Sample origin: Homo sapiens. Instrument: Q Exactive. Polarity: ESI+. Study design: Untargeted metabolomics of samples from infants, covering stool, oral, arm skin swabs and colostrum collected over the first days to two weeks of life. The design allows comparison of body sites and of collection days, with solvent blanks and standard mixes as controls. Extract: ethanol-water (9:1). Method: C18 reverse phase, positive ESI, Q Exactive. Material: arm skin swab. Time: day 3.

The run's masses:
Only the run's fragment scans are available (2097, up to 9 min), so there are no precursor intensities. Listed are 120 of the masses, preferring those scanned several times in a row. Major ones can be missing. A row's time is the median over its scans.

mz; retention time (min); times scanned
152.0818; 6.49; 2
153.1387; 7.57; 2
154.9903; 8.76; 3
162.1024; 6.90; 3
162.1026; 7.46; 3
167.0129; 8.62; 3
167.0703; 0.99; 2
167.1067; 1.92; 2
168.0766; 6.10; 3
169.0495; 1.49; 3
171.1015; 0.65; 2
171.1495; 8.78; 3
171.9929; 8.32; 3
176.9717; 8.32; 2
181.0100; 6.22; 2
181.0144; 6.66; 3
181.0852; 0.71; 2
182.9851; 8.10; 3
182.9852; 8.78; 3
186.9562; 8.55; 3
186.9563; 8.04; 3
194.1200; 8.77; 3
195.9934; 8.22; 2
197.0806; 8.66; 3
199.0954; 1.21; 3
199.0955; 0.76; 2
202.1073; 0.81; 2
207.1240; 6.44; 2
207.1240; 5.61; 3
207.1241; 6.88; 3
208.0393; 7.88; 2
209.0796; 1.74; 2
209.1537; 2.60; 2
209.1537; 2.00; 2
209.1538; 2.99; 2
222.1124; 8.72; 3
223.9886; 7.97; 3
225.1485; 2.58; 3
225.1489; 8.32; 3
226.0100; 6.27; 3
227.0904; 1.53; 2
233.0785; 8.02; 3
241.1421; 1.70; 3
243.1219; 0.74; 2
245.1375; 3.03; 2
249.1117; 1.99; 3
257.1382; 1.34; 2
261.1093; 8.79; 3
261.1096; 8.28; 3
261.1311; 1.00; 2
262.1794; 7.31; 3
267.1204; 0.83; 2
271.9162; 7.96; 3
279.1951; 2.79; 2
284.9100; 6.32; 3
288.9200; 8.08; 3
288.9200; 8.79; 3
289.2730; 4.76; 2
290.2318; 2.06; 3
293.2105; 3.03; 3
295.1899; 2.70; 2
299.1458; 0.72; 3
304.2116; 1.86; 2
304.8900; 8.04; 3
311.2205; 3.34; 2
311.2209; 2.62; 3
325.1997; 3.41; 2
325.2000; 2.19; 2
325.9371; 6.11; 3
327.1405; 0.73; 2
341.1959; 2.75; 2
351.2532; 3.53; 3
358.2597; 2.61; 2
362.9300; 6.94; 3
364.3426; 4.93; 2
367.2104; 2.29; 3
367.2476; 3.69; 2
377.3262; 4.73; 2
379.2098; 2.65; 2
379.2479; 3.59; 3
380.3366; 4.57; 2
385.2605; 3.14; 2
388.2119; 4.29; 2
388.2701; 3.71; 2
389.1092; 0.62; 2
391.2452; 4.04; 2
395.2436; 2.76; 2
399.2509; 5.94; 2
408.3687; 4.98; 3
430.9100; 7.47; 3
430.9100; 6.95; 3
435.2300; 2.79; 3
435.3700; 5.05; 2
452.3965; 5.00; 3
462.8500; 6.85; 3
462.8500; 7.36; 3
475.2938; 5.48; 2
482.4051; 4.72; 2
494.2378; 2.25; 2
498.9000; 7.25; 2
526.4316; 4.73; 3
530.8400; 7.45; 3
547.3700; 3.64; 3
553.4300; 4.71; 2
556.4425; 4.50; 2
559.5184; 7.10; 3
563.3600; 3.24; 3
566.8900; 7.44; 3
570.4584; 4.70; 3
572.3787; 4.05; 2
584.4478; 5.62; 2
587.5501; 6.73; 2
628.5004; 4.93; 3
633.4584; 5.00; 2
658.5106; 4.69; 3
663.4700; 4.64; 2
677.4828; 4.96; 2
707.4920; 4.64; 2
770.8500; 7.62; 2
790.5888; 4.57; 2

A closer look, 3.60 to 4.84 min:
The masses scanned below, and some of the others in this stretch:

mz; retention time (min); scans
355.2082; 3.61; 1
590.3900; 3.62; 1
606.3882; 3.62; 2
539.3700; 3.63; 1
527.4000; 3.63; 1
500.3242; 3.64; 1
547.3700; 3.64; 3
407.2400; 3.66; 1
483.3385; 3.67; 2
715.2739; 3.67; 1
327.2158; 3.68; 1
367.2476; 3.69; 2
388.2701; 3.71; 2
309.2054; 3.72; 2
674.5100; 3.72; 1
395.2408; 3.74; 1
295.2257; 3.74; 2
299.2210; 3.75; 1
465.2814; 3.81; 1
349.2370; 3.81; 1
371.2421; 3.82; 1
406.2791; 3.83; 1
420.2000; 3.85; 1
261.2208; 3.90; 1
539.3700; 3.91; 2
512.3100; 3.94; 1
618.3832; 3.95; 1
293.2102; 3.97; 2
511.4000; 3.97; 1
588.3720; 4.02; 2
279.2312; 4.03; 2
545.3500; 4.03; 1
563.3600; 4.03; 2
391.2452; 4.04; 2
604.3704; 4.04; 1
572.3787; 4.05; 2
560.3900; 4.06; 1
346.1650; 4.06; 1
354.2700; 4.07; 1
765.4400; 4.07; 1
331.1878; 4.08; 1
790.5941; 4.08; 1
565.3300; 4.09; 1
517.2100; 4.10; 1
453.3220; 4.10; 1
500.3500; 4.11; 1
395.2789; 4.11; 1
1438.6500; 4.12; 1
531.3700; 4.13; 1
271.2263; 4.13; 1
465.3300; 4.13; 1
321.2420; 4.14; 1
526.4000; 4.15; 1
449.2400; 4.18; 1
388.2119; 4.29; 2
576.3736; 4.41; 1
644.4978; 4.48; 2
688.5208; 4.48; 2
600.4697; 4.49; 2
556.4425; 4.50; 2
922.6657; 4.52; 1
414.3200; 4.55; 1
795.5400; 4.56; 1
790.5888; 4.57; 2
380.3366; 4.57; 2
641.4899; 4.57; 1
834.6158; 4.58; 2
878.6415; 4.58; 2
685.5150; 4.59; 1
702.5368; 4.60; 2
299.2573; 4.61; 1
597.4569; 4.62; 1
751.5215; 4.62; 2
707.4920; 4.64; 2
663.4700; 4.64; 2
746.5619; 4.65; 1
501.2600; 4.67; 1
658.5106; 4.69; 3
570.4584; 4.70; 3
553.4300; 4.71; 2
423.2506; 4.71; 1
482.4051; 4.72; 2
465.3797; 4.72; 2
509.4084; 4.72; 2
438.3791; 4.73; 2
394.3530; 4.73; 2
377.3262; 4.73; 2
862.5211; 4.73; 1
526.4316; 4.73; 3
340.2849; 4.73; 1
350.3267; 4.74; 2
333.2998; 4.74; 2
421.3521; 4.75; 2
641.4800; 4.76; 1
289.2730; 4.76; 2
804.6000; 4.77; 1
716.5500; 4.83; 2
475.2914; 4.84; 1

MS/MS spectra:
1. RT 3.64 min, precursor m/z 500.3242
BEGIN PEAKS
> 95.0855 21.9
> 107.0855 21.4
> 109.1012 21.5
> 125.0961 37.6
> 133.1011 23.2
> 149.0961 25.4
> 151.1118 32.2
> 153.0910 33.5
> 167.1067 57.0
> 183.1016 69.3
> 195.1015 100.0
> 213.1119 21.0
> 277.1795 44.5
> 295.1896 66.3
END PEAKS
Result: Likely formula C26H42O8 ([M+NH4]+, ion C26H46NO8+). Confidence 0.95.
Peaks: 95.0855 C7H11+; 107.0855 C8H11+; 109.1012 C8H13+; 149.0961 C10H13O+; 151.1118 C10H15O+; 153.0910 C9H13O2+; 167.1067 C10H15O2+; 183.1016 C10H15O3+; 195.1015 C11H15O3+; 213.1119 C11H17O4+; 277.1795 C17H25O3+; 295.1896 C17H27O4+

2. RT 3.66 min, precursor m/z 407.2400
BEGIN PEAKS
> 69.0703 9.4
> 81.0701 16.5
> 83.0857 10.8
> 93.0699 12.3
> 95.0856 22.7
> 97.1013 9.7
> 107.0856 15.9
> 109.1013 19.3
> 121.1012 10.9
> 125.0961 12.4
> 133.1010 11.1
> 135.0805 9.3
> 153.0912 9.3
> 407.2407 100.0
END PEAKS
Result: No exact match. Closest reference: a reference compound, CC(=O)OC1C(O)C(C)(O)C(C=CC(=O)O)C2(C)CCCC(C)(C)C12 ([M+Na]+ 377.1935), shifted by +30.0470 (+C2H6). So [M+Na]+ of C21H36O6. The scaffold is a hypothesis.
Peaks: 69.0703 C5H9+; 81.0701 C6H9+; 83.0857 C6H11+; 93.0699 C7H9+; 95.0856 C7H11+; 97.1013 C7H13+; 107.0856 C8H11+; 109.1013 C8H13+; 135.0805 C9H11O+; 407.2407 C21H36NaO6+ (precursor)

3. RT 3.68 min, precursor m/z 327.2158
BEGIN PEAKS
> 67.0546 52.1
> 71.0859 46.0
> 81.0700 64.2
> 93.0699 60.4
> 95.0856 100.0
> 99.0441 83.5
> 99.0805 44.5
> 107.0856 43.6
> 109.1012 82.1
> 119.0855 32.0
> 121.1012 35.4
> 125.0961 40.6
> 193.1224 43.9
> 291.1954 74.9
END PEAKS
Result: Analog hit: FA 18:3;O | [M+H]+ | delta +31.9898 | +O2. That gives C18H30O5 ([M+H]+). The scaffold is a hypothesis.
Peaks: 67.0546 C5H7+; 71.0859 C5H11+; 81.0700 C6H9+; 93.0699 C7H9+; 95.0856 C7H11+; 99.0441 C5H7O2+; 99.0805 C6H11O+; 107.0856 C8H11+; 109.1012 C8H13+; 119.0855 C9H11+; 193.1224 C12H17O2+

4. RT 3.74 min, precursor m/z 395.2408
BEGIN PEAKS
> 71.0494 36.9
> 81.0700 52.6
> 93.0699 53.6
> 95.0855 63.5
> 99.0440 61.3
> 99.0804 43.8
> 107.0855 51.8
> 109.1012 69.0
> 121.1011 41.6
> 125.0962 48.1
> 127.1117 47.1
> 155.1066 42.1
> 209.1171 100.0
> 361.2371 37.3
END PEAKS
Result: The ion is C20H36NaO6+. Another ion of the same compound would help confirm this. Confidence 0.92.
Peaks: 71.0494 C4H7O+; 81.0700 C6H9+; 93.0699 C7H9+; 95.0855 C7H11+; 99.0440 C5H7O2+; 99.0804 C6H11O+; 107.0855 C8H11+; 109.1012 C8H13+; 127.1117 C8H15O+; 155.1066 C9H15O2+; 209.1171 C12H17O3+

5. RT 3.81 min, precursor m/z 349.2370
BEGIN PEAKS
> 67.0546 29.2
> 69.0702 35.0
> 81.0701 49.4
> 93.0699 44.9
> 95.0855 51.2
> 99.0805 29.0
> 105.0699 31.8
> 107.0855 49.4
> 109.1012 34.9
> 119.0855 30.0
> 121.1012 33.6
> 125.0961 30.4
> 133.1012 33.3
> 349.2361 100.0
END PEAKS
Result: Tentative composition C21H33O4+. Confidence 0.79.
Peaks: 67.0546 C5H7+; 69.0702 C5H9+; 81.0701 C6H9+; 93.0699 C7H9+; 95.0855 C7H11+; 99.0805 C6H11O+; 105.0699 C8H9+; 107.0855 C8H11+; 109.1012 C8H13+; 119.0855 C9H11+; 349.2361 C21H33O4+ (precursor)

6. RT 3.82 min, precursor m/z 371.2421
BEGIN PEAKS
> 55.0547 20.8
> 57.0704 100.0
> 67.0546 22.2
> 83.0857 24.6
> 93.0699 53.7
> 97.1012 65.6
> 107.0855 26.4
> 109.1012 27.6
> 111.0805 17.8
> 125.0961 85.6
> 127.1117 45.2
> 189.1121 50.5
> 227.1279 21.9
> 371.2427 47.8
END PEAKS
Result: Tentative composition C20H35O6+. Confidence 0.88.
Peaks: 55.0547 C4H7+; 57.0704 C4H9+; 67.0546 C5H7+; 83.0857 C6H11+; 93.0699 C7H9+; 97.1012 C7H13+; 107.0855 C8H11+; 109.1012 C8H13+; 111.0805 C7H11O+; 127.1117 C8H15O+; 189.1121 C9H17O4+; 227.1279 C12H19O4+; 371.2427 C20H35O6+ (precursor)

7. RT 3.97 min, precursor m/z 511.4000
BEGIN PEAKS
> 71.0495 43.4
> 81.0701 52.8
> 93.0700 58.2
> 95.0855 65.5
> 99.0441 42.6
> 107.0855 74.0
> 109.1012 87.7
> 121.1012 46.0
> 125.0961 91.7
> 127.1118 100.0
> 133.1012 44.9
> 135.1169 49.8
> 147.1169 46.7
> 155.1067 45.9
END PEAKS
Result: The ion is C30H55O6+. Confidence 1.00.
Peaks: 71.0495 C4H7O+; 81.0701 C6H9+; 93.0700 C7H9+; 95.0855 C7H11+; 99.0441 C5H7O2+; 107.0855 C8H11+; 109.1012 C8H13+; 127.1118 C8H15O+; 135.1169 C10H15+; 147.1169 C11H15+; 155.1067 C9H15O2+

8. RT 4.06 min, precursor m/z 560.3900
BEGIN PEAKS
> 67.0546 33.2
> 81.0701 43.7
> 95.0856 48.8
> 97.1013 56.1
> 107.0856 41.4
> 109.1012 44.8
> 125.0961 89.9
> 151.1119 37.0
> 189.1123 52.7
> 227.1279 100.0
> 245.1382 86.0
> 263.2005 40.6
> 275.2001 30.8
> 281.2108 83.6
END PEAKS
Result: Small ions: 109.1012 C8H13+, 107.0856 C8H11+, 97.1013 C7H13+, 95.0856 C7H11+, 81.0701 C6H9+, 67.0546 C5H7+. Formula candidates: C28H54N3O8+, score 0.09.

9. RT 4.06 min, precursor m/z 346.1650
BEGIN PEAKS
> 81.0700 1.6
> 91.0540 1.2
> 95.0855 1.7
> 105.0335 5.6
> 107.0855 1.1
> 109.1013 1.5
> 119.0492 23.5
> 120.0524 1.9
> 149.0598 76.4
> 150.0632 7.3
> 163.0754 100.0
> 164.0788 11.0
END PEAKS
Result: Tentatively 2-(2-benzoyloxyethoxy)ethyl 4-methylbenzoate, Cc1ccc(C(=O)OCCOCCOC(=O)c2ccccc2)cc1 or a related isomer (C19H20O5, [M+NH4]+). Confidence 0.51.
Peaks: 105.0335 C7H5O+; 119.0492 C8H7O+; 149.0598 C9H9O2+; 163.0754 C10H11O2+
Candidates for C19H20O5 [M+NH4]+, with the chance of each: 2-(2-benzoyloxyethoxy)ethyl 4-methylbenzoate, Cc1ccc(C(=O)OCCOCCOC(=O)c2ccccc2)cc1 (0.39); Cc1cccc(C(=O)OCCOCCOC(=O)c2ccccc2)c1 (in silico) (0.04); other (0.57)

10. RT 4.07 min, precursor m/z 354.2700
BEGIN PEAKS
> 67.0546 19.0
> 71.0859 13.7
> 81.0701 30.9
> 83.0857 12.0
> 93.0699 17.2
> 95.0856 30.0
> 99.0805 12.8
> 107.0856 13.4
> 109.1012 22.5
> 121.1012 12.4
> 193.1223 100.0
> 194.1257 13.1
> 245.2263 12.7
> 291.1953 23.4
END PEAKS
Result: Tentative composition C21H37O4+. The selected precursor is its M+1 isotope peak. Confidence 0.76.

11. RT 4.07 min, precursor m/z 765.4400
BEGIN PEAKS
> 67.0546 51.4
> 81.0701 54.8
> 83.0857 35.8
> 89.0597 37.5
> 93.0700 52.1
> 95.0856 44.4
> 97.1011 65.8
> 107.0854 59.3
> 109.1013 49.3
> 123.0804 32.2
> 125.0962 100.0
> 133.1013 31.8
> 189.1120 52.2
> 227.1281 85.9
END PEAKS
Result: Likely formula C39H66O13 ([M+Na]+, ion C39H66NaO13+). A better scan would help confirm this. Confidence 0.75.
Peaks: 67.0546 C5H7+; 81.0701 C6H9+; 83.0857 C6H11+; 89.0597 C4H9O2+; 93.0700 C7H9+; 95.0856 C7H11+; 97.1011 C7H13+; 107.0854 C8H11+; 109.1013 C8H13+; 189.1120 C9H17O4+; 227.1281 C12H19O4+

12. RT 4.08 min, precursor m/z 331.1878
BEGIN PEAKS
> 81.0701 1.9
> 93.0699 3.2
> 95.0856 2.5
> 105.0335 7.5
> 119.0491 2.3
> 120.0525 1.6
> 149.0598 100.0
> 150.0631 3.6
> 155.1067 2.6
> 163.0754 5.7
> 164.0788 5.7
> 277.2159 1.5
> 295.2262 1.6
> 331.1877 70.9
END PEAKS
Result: [M+Na]+ of C18H28O4; best candidate, uncertain: 2-(2-heptoxyethoxy)ethyl benzoate, CCCCCCCOCCOCCOC(=O)c1ccccc1. Confidence 0.56.
Peaks: 105.0335 C7H5O+; 149.0598 C9H9O2+; 163.0754 C10H11O2+; 331.1877 C18H28NaO4+ (precursor)
Candidates for C18H28O4 [M+Na]+, with the chance of each: 2-(2-heptoxyethoxy)ethyl benzoate, CCCCCCCOCCOCCOC(=O)c1ccccc1 (0.56); other (0.44)

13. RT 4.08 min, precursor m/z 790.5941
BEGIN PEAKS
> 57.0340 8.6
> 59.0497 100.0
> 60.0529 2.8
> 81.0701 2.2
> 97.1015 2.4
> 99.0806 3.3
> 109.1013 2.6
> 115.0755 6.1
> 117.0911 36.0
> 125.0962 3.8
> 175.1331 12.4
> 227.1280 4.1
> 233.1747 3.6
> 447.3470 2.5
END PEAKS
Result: [M+NH4]+ of C39H80O14, probably CC(O)COC(C)COC(C)COC(C)COC(C)COC(C)COC(C)COC(C)COC(C)COC(C)COC(C)COC(C)COC(C)CO. Confidence 0.76.
Peaks: 57.0340 C3H5O+; 59.0497 C3H7O+; 115.0755 C6H11O2+; 117.0911 C6H13O2+; 175.1331 C9H19O3+; 227.1280 C12H19O4+
Candidates for C39H80O14 [M+NH4]+, with the chance of each: CC(O)COC(C)COC(C)COC(C)COC(C)COC(C)COC(C)COC(C)COC(C)COC(C)COC(C)COC(C)COC(C)CO (0.76); other (0.24)

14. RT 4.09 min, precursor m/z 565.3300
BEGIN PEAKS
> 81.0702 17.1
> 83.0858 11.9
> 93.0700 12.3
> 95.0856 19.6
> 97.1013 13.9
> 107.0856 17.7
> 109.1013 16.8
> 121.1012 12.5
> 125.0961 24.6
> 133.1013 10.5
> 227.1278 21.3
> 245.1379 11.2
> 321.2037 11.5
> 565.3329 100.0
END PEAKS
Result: Tentative composition C29H50NaO9+. Another ion of the same compound would help confirm this. Confidence 0.52.
Peaks: 81.0702 C6H9+; 83.0858 C6H11+; 93.0700 C7H9+; 95.0856 C7H11+; 97.1013 C7H13+; 107.0856 C8H11+; 109.1013 C8H13+; 227.1278 C12H19O4+; 245.1379 C12H21O5+; 565.3329 C29H50NaO9+ (precursor)

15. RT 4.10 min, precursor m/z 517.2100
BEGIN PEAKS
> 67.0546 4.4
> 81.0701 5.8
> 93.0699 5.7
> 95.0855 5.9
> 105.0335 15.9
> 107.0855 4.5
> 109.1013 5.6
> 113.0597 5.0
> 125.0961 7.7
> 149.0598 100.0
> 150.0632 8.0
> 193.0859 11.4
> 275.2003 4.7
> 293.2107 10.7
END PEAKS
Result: Tentative composition C27H33O10+. Confidence 0.64.
Peaks: 67.0546 C5H7+; 81.0701 C6H9+; 93.0699 C7H9+; 95.0855 C7H11+; 105.0335 C7H5O+; 107.0855 C8H11+; 109.1013 C8H13+; 113.0597 C6H9O2+; 149.0598 C9H9O2+; 193.0859 C11H13O3+; 275.2003 C18H27O2+
Candidates for C27H32O10 [M+H]+, with the chance of each: O=C(CCCC(=O)OCCOCCOC(=O)c1ccccc1)OCCOCCOC(=O)c1ccccc1 (in silico) (0.11); other (0.89)

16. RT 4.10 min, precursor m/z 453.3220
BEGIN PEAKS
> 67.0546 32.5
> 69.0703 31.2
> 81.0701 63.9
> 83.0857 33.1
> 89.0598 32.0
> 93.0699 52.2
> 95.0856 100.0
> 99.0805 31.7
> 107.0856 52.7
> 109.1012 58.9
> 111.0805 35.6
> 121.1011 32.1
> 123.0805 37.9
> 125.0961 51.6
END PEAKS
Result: Ion C26H45O6+; neutral C26H44O6, RDBE 5; structure open.
Peaks: 67.0546 C5H7+; 69.0703 C5H9+; 81.0701 C6H9+; 83.0857 C6H11+; 93.0699 C7H9+; 95.0856 C7H11+; 99.0805 C6H11O+; 107.0856 C8H11+; 109.1012 C8H13+; 111.0805 C7H11O+

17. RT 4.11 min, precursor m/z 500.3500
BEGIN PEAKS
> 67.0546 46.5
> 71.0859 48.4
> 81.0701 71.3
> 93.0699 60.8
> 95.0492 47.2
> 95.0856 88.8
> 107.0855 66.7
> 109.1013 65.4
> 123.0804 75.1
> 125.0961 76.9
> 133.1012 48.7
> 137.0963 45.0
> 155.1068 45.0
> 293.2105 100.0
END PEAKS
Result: Small ions: 109.1013 C8H13+, 107.0855 C8H11+, 95.0856 C7H11+, 93.0699 C7H9+, 81.0701 C6H9+, 71.0859 C5H11+, 67.0546 C5H7+. Formula candidates: C27H51NO5P+, score 0.21. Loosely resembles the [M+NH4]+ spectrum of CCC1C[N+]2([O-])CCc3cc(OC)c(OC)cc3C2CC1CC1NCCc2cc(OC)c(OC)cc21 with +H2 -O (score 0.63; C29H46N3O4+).

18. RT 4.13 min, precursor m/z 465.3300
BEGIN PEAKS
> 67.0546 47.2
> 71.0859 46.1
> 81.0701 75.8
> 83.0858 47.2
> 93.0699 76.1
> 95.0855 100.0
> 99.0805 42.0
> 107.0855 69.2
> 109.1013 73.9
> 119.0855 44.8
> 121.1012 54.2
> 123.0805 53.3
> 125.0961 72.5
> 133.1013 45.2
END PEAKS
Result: Small ions: 119.0855 C9H11+, 109.1013 C8H13+, 107.0855 C8H11+, 95.0855 C7H11+, 93.0699 C7H9+, 83.0858 C6H11+, 81.0701 C6H9+, 71.0859 C5H11+, 67.0546 C5H7+. Formula candidates: C26H45N2O5+, score 0.13.

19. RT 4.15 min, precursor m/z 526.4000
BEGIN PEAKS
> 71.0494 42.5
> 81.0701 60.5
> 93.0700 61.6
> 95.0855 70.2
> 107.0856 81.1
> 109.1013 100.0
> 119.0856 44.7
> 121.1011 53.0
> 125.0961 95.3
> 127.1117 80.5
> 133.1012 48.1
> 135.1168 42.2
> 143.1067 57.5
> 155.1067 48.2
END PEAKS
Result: Small ions: 135.1168 C10H15+, 119.0856 C9H11+, 109.1013 C8H13+, 107.0856 C8H11+, 95.0855 C7H11+, 93.0700 C7H9+, 81.0701 C6H9+. Formula candidates: C30H57NO4P+, score 0.11.

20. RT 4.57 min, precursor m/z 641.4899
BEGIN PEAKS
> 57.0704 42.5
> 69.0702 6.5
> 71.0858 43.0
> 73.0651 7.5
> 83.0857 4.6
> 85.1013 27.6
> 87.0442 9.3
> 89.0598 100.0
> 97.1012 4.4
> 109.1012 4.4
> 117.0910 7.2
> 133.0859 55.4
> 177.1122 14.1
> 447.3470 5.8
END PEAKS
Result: Likely formula C33H68O11 ([M+H]+, ion C33H69O11+). Confidence 0.98.
Peaks: 57.0704 C4H9+; 69.0702 C5H9+; 71.0858 C5H11+; 73.0651 C4H9O+; 83.0857 C6H11+; 85.1013 C6H13+; 87.0442 C4H7O2+; 89.0598 C4H9O2+; 97.1012 C7H13+; 109.1012 C8H13+; 117.0910 C6H13O2+; 177.1122 C8H17O4+

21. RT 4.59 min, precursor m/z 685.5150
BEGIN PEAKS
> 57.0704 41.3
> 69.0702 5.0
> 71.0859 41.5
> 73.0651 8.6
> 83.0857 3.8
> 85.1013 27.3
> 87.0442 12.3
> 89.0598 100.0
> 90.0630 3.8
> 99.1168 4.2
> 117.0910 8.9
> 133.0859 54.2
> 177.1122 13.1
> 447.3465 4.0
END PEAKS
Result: Likely formula C35H72O12 ([M+H]+, ion C35H73O12+). Confidence 0.99.
Peaks: 57.0704 C4H9+; 69.0702 C5H9+; 71.0859 C5H11+; 73.0651 C4H9O+; 85.1013 C6H13+; 87.0442 C4H7O2+; 89.0598 C4H9O2+; 99.1168 C7H15+; 117.0910 C6H13O2+; 177.1122 C8H17O4+

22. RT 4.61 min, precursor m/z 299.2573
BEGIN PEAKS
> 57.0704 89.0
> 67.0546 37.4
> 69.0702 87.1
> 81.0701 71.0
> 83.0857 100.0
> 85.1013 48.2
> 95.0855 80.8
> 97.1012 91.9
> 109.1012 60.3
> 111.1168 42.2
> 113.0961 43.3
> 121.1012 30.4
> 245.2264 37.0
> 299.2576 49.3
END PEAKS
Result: The ion is C18H35O3+. Confidence 1.00.
Peaks: 57.0704 C4H9+; 67.0546 C5H7+; 69.0702 C5H9+; 81.0701 C6H9+; 83.0857 C6H11+; 85.1013 C6H13+; 95.0855 C7H11+; 97.1012 C7H13+; 109.1012 C8H13+; 111.1168 C8H15+; 113.0961 C7H13O+; 245.2264 C18H29+; 299.2576 C18H35O3+ (precursor)

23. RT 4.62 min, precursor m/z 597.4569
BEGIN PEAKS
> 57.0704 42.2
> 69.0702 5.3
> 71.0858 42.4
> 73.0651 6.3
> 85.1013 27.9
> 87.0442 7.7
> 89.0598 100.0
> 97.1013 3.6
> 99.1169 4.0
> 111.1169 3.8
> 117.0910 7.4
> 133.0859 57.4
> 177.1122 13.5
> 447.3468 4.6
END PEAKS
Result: Likely formula C31H64O10 ([M+H]+, ion C31H65O10+). Confidence 0.99. Likely class: Organooxygen compounds.
Peaks: 57.0704 C4H9+; 69.0702 C5H9+; 71.0858 C5H11+; 73.0651 C4H9O+; 85.1013 C6H13+; 87.0442 C4H7O2+; 89.0598 C4H9O2+; 117.0910 C6H13O2+; 177.1122 C8H17O4+
Candidates for C31H64O10 [M+H]+, with the chance of each: CCCCCCCCCCCCCOCCOCCOCCOCCOCCOCCOCCOCCOCCO (0.29); CC(C)CCCCCCCCCCOCCOCCOCCOCCOCCOCCOCCOCCOCCO (0.06); CCCCCCCCCCC(C)COCCOCCOCCOCCOCCOCCOCCOCCOCCO (0.03); other (0.62)

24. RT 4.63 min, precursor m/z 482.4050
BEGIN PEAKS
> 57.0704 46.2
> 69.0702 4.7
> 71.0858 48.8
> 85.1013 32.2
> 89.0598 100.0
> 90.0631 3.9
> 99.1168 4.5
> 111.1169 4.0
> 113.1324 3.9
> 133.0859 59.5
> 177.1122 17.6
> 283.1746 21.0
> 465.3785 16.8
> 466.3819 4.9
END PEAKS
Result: Likely formula C25H52O7 ([M+NH4]+, ion C25H56NO7+). Confidence 1.00.
Peaks: 57.0704 C4H9+; 69.0702 C5H9+; 71.0858 C5H11+; 85.1013 C6H13+; 99.1168 C7H15+; 283.1746 C12H27O7+; 465.3785 C25H53O7+

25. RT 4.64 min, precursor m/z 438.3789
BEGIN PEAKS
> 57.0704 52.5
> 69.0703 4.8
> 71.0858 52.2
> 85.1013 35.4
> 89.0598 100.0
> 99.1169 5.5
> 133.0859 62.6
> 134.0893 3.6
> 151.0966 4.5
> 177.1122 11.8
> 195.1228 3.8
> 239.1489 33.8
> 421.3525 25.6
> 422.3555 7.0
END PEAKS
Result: Likely formula C23H48O6 ([M+NH4]+, ion C23H52NO6+). Confidence 0.99.
Peaks: 57.0704 C4H9+; 69.0703 C5H9+; 71.0858 C5H11+; 85.1013 C6H13+; 99.1169 C7H15+; 151.0966 C6H15O4+; 239.1489 C10H23O6+; 421.3525 C23H49O6+

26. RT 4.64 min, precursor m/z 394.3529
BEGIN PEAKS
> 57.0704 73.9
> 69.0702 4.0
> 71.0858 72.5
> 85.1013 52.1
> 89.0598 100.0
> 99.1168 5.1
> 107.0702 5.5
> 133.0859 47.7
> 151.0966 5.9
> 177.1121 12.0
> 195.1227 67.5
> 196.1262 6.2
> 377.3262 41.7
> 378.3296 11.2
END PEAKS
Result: Likely formula C21H44O5 ([M+NH4]+, ion C21H48NO5+). Confidence 0.99.
Peaks: 57.0704 C4H9+; 69.0702 C5H9+; 71.0858 C5H11+; 85.1013 C6H13+; 99.1168 C7H15+; 107.0702 C4H11O3+; 151.0966 C6H15O4+; 195.1227 C8H19O5+; 377.3262 C21H45O5+

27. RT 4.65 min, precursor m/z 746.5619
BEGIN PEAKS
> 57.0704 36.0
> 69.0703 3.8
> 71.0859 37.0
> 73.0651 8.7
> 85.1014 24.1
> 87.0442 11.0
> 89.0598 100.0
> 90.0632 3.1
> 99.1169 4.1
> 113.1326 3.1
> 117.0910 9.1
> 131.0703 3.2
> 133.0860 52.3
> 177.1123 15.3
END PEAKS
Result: Likely formula C37H76O13 ([M+NH4]+, ion C37H80NO13+). Confidence 0.98. Likely class: Organooxygen compounds.
Peaks: 57.0704 C4H9+; 71.0859 C5H11+; 73.0651 C4H9O+; 85.1014 C6H13+; 87.0442 C4H7O2+; 89.0598 C4H9O2+; 99.1169 C7H15+; 117.0910 C6H13O2+; 177.1123 C8H17O4+

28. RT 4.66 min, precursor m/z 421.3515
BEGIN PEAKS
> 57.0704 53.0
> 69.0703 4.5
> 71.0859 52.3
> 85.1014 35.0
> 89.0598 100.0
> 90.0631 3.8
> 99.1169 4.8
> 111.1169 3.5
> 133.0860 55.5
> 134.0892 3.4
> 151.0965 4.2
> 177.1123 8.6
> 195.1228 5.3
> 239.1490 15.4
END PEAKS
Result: Appears at about the same time as scan 25, and together they fit one molecule, C23H48O6, as [M+NH4]+ there and [M+H]+ here. So this ion is probably C23H49O6+.
Peaks: 57.0704 C4H9+; 69.0703 C5H9+; 71.0859 C5H11+; 85.1014 C6H13+; 99.1169 C7H15+; 151.0965 C6H15O4+; 195.1228 C8H19O5+; 239.1490 C10H23O6+
Candidates for C23H48O6 [M+H]+, with the chance of each: 2-[2-[2-[2-(2-tridecoxyethoxy)ethoxy]ethoxy]ethoxy]ethanol, CCCCCCCCCCCCCOCCOCCOCCOCCOCCO (0.48); other (0.52)

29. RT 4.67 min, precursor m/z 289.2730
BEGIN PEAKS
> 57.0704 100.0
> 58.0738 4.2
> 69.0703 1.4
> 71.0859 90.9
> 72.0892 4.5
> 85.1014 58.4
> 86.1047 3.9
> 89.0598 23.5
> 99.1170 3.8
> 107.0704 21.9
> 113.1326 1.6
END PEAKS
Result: Likely formula C17H36O3 ([M+H]+, ion C17H37O3+). Confidence 1.00.
Peaks: 57.0704 C4H9+; 71.0859 C5H11+; 85.1014 C6H13+; 107.0704 C4H11O3+
Candidates for C17H36O3 [M+H]+, with the chance of each: 2-(2-tridecoxyethoxy)ethanol, CCCCCCCCCCCCCOCCOCCO (0.27); other (0.73)

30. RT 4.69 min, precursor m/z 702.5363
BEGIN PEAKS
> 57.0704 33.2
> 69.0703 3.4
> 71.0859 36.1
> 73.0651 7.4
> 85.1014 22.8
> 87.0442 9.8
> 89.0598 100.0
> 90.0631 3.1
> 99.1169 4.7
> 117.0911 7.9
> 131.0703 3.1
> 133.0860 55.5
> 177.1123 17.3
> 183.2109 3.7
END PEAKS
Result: Comes out with scan 21, and the two masses fit one molecule, C35H72O12, as [M+H]+ there and [M+NH4]+ here. So this ion is probably C35H76NO12+.
Peaks: 57.0704 C4H9+; 71.0859 C5H11+; 73.0651 C4H9O+; 85.1014 C6H13+; 87.0442 C4H7O2+; 89.0598 C4H9O2+; 99.1169 C7H15+; 117.0911 C6H13O2+; 177.1123 C8H17O4+

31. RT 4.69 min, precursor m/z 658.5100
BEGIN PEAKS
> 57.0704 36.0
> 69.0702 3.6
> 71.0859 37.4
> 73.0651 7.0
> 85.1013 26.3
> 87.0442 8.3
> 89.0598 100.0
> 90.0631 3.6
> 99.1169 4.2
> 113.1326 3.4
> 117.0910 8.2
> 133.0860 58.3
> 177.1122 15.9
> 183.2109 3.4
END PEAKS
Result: Tentatively C13-Alcohol-10-ethoxylate, CCCCCCCCCCCCCOCCOCCOCCOCCOCCOCCOCCOCCOCCOCCO or a related isomer (C33H68O11, [M+NH4]+). Confidence 0.53.
Peaks: 57.0704 C4H9+; 71.0859 C5H11+; 73.0651 C4H9O+; 85.1013 C6H13+; 87.0442 C4H7O2+; 89.0598 C4H9O2+; 99.1169 C7H15+; 117.0910 C6H13O2+; 177.1122 C8H17O4+
Candidates for C33H68O11 [M+NH4]+, with the chance of each: C13-Alcohol-10-ethoxylate, CCCCCCCCCCCCCOCCOCCOCCOCCOCCOCCOCCOCCOCCOCCO (0.38); CC(C)CCCCCCCCCCOCCOCCOCCOCCOCCOCCOCCOCCOCCOCCO (0.04); other (0.58)

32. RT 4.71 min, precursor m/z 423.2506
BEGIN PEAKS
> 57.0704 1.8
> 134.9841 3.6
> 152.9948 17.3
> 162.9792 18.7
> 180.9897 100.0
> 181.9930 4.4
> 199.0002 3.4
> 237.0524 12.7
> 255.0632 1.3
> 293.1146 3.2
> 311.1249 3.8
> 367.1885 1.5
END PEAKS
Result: [M+H]+ of C20H39O7P; best candidate, uncertain: dibutyl 2-dibutoxyphosphorylbutanedioate, CCCCOC(=O)CC(C(=O)OCCCC)P(=O)(OCCCC)OCCCC. Confidence 0.63.
Peaks: 152.9948 C3H6O5P+; 162.9792 C4H4O5P+; 180.9897 C4H6O6P+; 237.0524 C8H14O6P+
Candidates for C20H39O7P [M+H]+, with the chance of each: dibutyl 2-dibutoxyphosphorylbutanedioate, CCCCOC(=O)CC(C(=O)OCCCC)P(=O)(OCCCC)OCCCC (0.63); other (0.37)

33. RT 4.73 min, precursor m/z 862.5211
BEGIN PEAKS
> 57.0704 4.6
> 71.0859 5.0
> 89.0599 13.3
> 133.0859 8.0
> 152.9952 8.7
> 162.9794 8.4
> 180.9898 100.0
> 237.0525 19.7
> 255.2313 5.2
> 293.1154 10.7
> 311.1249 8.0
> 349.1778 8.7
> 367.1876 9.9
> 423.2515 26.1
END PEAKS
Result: Appears at about the same time as scan 32, and the two masses fit one molecule, C20H39O7P, as [M+H]+ there and [2M+NH4]+ here. That would make the ion C40H82NO14P2+.
Peaks: 57.0704 C4H9+; 71.0859 C5H11+; 89.0599 C4H9O2+; 152.9952 C3H6O5P+; 162.9794 C4H4O5P+; 180.9898 C4H6O6P+; 237.0525 C8H14O6P+; 255.2313 C16H31O2+; 311.1249 C12H24O7P+; 367.1876 C16H32O7P+

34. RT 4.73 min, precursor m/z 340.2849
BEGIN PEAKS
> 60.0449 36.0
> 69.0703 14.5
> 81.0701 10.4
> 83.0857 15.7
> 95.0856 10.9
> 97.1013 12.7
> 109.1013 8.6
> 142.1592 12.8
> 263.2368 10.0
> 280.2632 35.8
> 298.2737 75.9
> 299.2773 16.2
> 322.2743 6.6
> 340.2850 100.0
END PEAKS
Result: Likely formula C20H37NO3 ([M+H]+, ion C20H38NO3+). Confidence 0.80. Likely class: Fatty Acyls.
Peaks: 60.0449 C2H6NO+; 69.0703 C5H9+; 81.0701 C6H9+; 83.0857 C6H11+; 95.0856 C7H11+; 97.1013 C7H13+; 109.1013 C8H13+; 142.1592 C9H20N+; 263.2368 C18H31O+; 280.2632 C18H34NO+; 298.2737 C18H36NO2+; 322.2743 C20H36NO2+; 340.2850 C20H38NO3+ (precursor)

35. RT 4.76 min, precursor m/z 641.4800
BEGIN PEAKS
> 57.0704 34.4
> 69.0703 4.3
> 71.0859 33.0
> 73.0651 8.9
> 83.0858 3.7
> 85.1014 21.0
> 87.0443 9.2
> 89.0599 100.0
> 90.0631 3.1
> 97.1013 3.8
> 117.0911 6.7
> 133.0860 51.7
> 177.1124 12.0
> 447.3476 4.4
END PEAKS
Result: Elutes with scan 31, and together they fit one molecule, C33H68O11, as [M+NH4]+ there and [M+H]+ here. The ion is then C33H69O11+.
Peaks: 57.0704 C4H9+; 69.0703 C5H9+; 71.0859 C5H11+; 73.0651 C4H9O+; 85.1014 C6H13+; 87.0443 C4H7O2+; 89.0599 C4H9O2+; 117.0911 C6H13O2+; 177.1124 C8H17O4+

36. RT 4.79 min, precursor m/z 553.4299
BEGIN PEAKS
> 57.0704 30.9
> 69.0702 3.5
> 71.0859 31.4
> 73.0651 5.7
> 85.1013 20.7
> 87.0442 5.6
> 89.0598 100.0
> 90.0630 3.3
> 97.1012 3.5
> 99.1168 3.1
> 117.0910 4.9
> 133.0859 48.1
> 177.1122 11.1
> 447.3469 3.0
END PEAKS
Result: The ion is C29H61O9+. Confidence 0.99. Likely class: Organooxygen compounds.
Peaks: 57.0704 C4H9+; 71.0859 C5H11+; 73.0651 C4H9O+; 85.1013 C6H13+; 87.0442 C4H7O2+; 89.0598 C4H9O2+; 117.0910 C6H13O2+; 177.1122 C8H17O4+

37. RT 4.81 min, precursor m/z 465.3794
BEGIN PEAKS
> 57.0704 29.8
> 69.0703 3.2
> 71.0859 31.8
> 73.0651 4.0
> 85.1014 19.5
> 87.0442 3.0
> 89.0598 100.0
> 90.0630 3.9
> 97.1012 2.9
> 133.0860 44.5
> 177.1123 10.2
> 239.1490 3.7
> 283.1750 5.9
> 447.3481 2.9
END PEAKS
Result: Comes out with scan 24, and together they fit one molecule, C25H52O7, as [M+NH4]+ there and [M+H]+ here. That would make the ion C25H53O7+.
Peaks: 57.0704 C4H9+; 71.0859 C5H11+; 73.0651 C4H9O+; 85.1014 C6H13+; 283.1750 C12H27O7+

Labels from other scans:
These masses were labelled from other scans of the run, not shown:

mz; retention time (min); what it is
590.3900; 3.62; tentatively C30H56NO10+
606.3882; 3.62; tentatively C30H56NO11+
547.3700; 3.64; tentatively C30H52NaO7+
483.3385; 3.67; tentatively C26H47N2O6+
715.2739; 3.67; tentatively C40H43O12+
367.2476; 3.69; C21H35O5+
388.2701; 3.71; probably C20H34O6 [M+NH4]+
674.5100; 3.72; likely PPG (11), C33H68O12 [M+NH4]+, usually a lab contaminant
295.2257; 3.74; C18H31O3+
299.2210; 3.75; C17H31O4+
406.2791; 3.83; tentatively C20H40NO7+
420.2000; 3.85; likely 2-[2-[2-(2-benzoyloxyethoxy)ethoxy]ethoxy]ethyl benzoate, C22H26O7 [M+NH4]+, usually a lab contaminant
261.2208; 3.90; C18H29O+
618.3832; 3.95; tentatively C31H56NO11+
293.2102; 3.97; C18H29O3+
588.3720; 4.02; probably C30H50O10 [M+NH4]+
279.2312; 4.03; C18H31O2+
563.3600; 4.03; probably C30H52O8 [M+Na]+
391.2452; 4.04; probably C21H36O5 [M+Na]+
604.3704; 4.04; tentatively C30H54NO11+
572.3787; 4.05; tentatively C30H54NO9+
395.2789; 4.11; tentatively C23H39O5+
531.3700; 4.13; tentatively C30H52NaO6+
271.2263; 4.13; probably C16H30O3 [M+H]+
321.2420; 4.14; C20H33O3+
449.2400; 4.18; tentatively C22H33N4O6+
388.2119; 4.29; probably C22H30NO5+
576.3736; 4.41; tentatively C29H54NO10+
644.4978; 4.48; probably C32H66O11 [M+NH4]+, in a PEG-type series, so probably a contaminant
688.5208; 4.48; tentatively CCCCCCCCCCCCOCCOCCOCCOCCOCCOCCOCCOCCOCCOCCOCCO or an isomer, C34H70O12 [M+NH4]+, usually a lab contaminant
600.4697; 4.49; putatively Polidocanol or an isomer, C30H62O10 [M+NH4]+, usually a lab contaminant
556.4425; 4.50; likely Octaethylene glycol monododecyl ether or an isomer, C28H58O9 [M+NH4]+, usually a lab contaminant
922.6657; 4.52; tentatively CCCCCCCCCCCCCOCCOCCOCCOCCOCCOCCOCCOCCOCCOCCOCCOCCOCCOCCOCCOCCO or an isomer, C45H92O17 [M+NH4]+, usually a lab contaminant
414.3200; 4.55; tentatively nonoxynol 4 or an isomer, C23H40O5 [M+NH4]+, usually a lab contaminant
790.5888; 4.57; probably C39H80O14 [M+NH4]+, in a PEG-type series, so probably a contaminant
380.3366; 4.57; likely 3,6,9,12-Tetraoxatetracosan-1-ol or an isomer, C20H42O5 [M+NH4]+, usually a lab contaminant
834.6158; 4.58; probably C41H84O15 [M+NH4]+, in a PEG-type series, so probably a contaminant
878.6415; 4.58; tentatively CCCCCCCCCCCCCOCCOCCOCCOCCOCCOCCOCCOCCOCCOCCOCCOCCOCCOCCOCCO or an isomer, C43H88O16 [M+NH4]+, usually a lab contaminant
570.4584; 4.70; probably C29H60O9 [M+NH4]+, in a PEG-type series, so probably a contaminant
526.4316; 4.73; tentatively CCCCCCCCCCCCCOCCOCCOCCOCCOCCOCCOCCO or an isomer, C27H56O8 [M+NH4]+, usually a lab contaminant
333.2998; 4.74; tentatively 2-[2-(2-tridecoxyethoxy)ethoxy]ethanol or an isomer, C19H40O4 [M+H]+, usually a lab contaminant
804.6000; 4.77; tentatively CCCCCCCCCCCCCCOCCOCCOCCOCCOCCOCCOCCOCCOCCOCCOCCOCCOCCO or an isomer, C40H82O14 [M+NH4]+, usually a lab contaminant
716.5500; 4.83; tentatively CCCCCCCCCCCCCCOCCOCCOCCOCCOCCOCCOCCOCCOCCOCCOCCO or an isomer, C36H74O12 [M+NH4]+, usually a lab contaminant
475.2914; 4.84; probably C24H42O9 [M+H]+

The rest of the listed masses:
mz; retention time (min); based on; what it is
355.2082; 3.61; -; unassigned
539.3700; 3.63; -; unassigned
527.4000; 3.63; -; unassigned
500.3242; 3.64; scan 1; probably C26H42O8 [M+NH4]+
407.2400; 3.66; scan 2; probably C21H36O6 [M+Na]+
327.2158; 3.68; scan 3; probably C18H30O5 [M+H]+
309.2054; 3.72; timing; probably [M+H-H2O]+ of the molecule that gives 327.2158 (C18H30O5)
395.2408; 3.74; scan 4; probably C20H36NaO6+
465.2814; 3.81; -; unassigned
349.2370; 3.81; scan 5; tentatively C21H33O4+
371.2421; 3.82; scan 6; tentatively C20H35O6+
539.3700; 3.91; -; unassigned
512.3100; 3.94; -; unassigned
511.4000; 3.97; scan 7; C30H55O6+
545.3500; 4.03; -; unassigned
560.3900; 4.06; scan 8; unassigned
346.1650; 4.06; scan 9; tentatively 2-(2-benzoyloxyethoxy)ethyl 4-methylbenzoate or an isomer, C19H20O5 [M+NH4]+, usually a lab contaminant
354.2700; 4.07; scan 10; perhaps an isotope peak of C21H37O4+
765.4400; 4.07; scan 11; probably C39H66O13 [M+Na]+
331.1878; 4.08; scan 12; tentatively 2-(2-heptoxyethoxy)ethyl benzoate, C18H28O4 [M+Na]+, usually a lab contaminant
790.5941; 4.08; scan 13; likely CC(O)COC(C)COC(C)COC(C)COC(C)COC(C)COC(C)COC(C)COC(C)COC(C)COC(C)COC(C)COC(C)CO, C39H80O14 [M+NH4]+, usually a lab contaminant
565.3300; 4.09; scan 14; tentatively C29H50NaO9+
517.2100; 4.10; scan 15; tentatively C27H33O10+
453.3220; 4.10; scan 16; C26H45O6+
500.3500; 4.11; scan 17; unassigned
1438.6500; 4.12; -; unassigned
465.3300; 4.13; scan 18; unassigned
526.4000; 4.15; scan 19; unassigned
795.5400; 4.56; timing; probably [M+Na]+ of the molecule that gives 790.5888 (C39H80O14), in a PEG-type series, so probably a contaminant
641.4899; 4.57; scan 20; probably C33H68O11 [M+H]+
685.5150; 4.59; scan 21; probably C35H72O12 [M+H]+
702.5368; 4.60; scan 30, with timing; probably [M+NH4]+ of the molecule that gives 685.5150 (C35H72O12)
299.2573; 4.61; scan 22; C18H35O3+
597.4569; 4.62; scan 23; probably C31H64O10 [M+H]+
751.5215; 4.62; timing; probably [M+Na]+ of the molecule that gives 746.5619 (C37H76O13), in a PEG-type series, so probably a contaminant
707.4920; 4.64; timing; probably [M+Na]+ of the molecule that gives 685.5150 (C35H72O12)
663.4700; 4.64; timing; probably [M+Na]+ of the molecule that gives 658.5106 (tentatively C13-Alcohol-10-ethoxylate or an isomer), usually a lab contaminant
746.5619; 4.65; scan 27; probably C37H76O13 [M+NH4]+, in a PEG-type series, so probably a contaminant
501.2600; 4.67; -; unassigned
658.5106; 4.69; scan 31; tentatively C13-Alcohol-10-ethoxylate or an isomer, C33H68O11 [M+NH4]+, usually a lab contaminant
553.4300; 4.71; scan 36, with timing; probably [M+H]+ of the molecule that gives 570.4584 (C29H60O9), in a PEG-type series, so probably a contaminant
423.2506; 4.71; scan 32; tentatively dibutyl 2-dibutoxyphosphorylbutanedioate, C20H39O7P [M+H]+, usually a lab contaminant
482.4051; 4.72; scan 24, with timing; probably [M+NH4]+ of the molecule that gives 465.3797 (C25H52O7), in a PEG-type series, so probably a contaminant
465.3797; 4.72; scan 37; probably C25H52O7 [M+H]+, in a PEG-type series, so probably a contaminant
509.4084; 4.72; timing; probably [M+H]+ of the molecule that gives 526.4316 (tentatively CCCCCCCCCCCCCOCCOCCOCCOCCOCCOCCOCCO or an isomer), usually a lab contaminant
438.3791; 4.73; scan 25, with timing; probably [M+NH4]+ of the molecule that gives 421.3521 (C23H48O6), in a PEG-type series, so probably a contaminant
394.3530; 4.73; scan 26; probably C21H44O5 [M+NH4]+, in a PEG-type series, so probably a contaminant
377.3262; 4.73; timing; probably [M+H]+ of the molecule that gives 394.3530 (C21H44O5), in a PEG-type series, so probably a contaminant
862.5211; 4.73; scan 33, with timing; probably [2M+NH4]+ of the molecule that gives 423.2506 (tentatively dibutyl 2-dibutoxyphosphorylbutanedioate), usually a lab contaminant
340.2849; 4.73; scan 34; probably C20H37NO3 [M+H]+
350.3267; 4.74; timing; probably [M+NH4]+ of the molecule that gives 333.2998 (tentatively 2-[2-(2-tridecoxyethoxy)ethoxy]ethanol or an isomer), usually a lab contaminant
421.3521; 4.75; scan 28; probably C23H48O6 [M+H]+, in a PEG-type series, so probably a contaminant
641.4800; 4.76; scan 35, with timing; probably [M+H]+ of the molecule that gives 658.5106 (tentatively C13-Alcohol-10-ethoxylate or an isomer), usually a lab contaminant
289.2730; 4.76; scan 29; probably C17H36O3 [M+H]+, in a PEG-type series, so probably a contaminant

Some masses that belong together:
- At 3.68 min, 2 masses probably come from one molecule, C18H30O5: 327.2158 [M+H]+ and 309.2054 [M+H-H2O]+.
- At 4.57 min, 2 masses probably come from one molecule, C39H80O14, in a PEG-type series, so probably a contaminant: 790.5888 [M+NH4]+ and 795.5400 [M+Na]+.
- At 4.59 min, 3 masses probably come from one molecule, C35H72O12: 685.5150 [M+H]+, 707.4920 [M+Na]+ and 702.5368 [M+NH4]+.
- At 4.65 min, 2 masses probably come from one molecule, C37H76O13, in a PEG-type series, so probably a contaminant: 746.5619 [M+NH4]+ and 751.5215 [M+Na]+.
- At 4.69 min, 3 masses probably come from one molecule, tentatively C13-Alcohol-10-ethoxylate or an isomer (C33H68O11), usually a lab contaminant: 658.5106 [M+NH4]+, 641.4800 [M+H]+ and 663.4700 [M+Na]+.
- At 4.70 min, 2 masses probably come from one molecule, C29H60O9, in a PEG-type series, so probably a contaminant: 570.4584 [M+NH4]+ and 553.4300 [M+H]+.
- At 4.71 min, 2 masses probably come from one molecule, tentatively dibutyl 2-dibutoxyphosphorylbutanedioate (C20H39O7P), usually a lab contaminant: 423.2506 [M+H]+ and 862.5211 [2M+NH4]+.
- At 4.72 min, 2 masses probably come from one molecule, C25H52O7, in a PEG-type series, so probably a contaminant: 465.3797 [M+H]+ and 482.4051 [M+NH4]+.
- At 4.73 min, 2 masses probably come from one molecule, C21H44O5, in a PEG-type series, so probably a contaminant: 394.3530 [M+NH4]+ and 377.3262 [M+H]+.
- At 4.73 min, 2 masses probably come from one molecule, tentatively CCCCCCCCCCCCCOCCOCCOCCOCCOCCOCCOCCO or an isomer (C27H56O8), usually a lab contaminant: 526.4316 [M+NH4]+ and 509.4084 [M+H]+.
- At 4.74 min, 2 masses probably come from one molecule, tentatively 2-[2-(2-tridecoxyethoxy)ethoxy]ethanol or an isomer (C19H40O4), usually a lab contaminant: 333.2998 [M+H]+ and 350.3267 [M+NH4]+.
- At 4.75 min, 2 masses probably come from one molecule, C23H48O6, in a PEG-type series, so probably a contaminant: 421.3521 [M+H]+ and 438.3791 [M+NH4]+.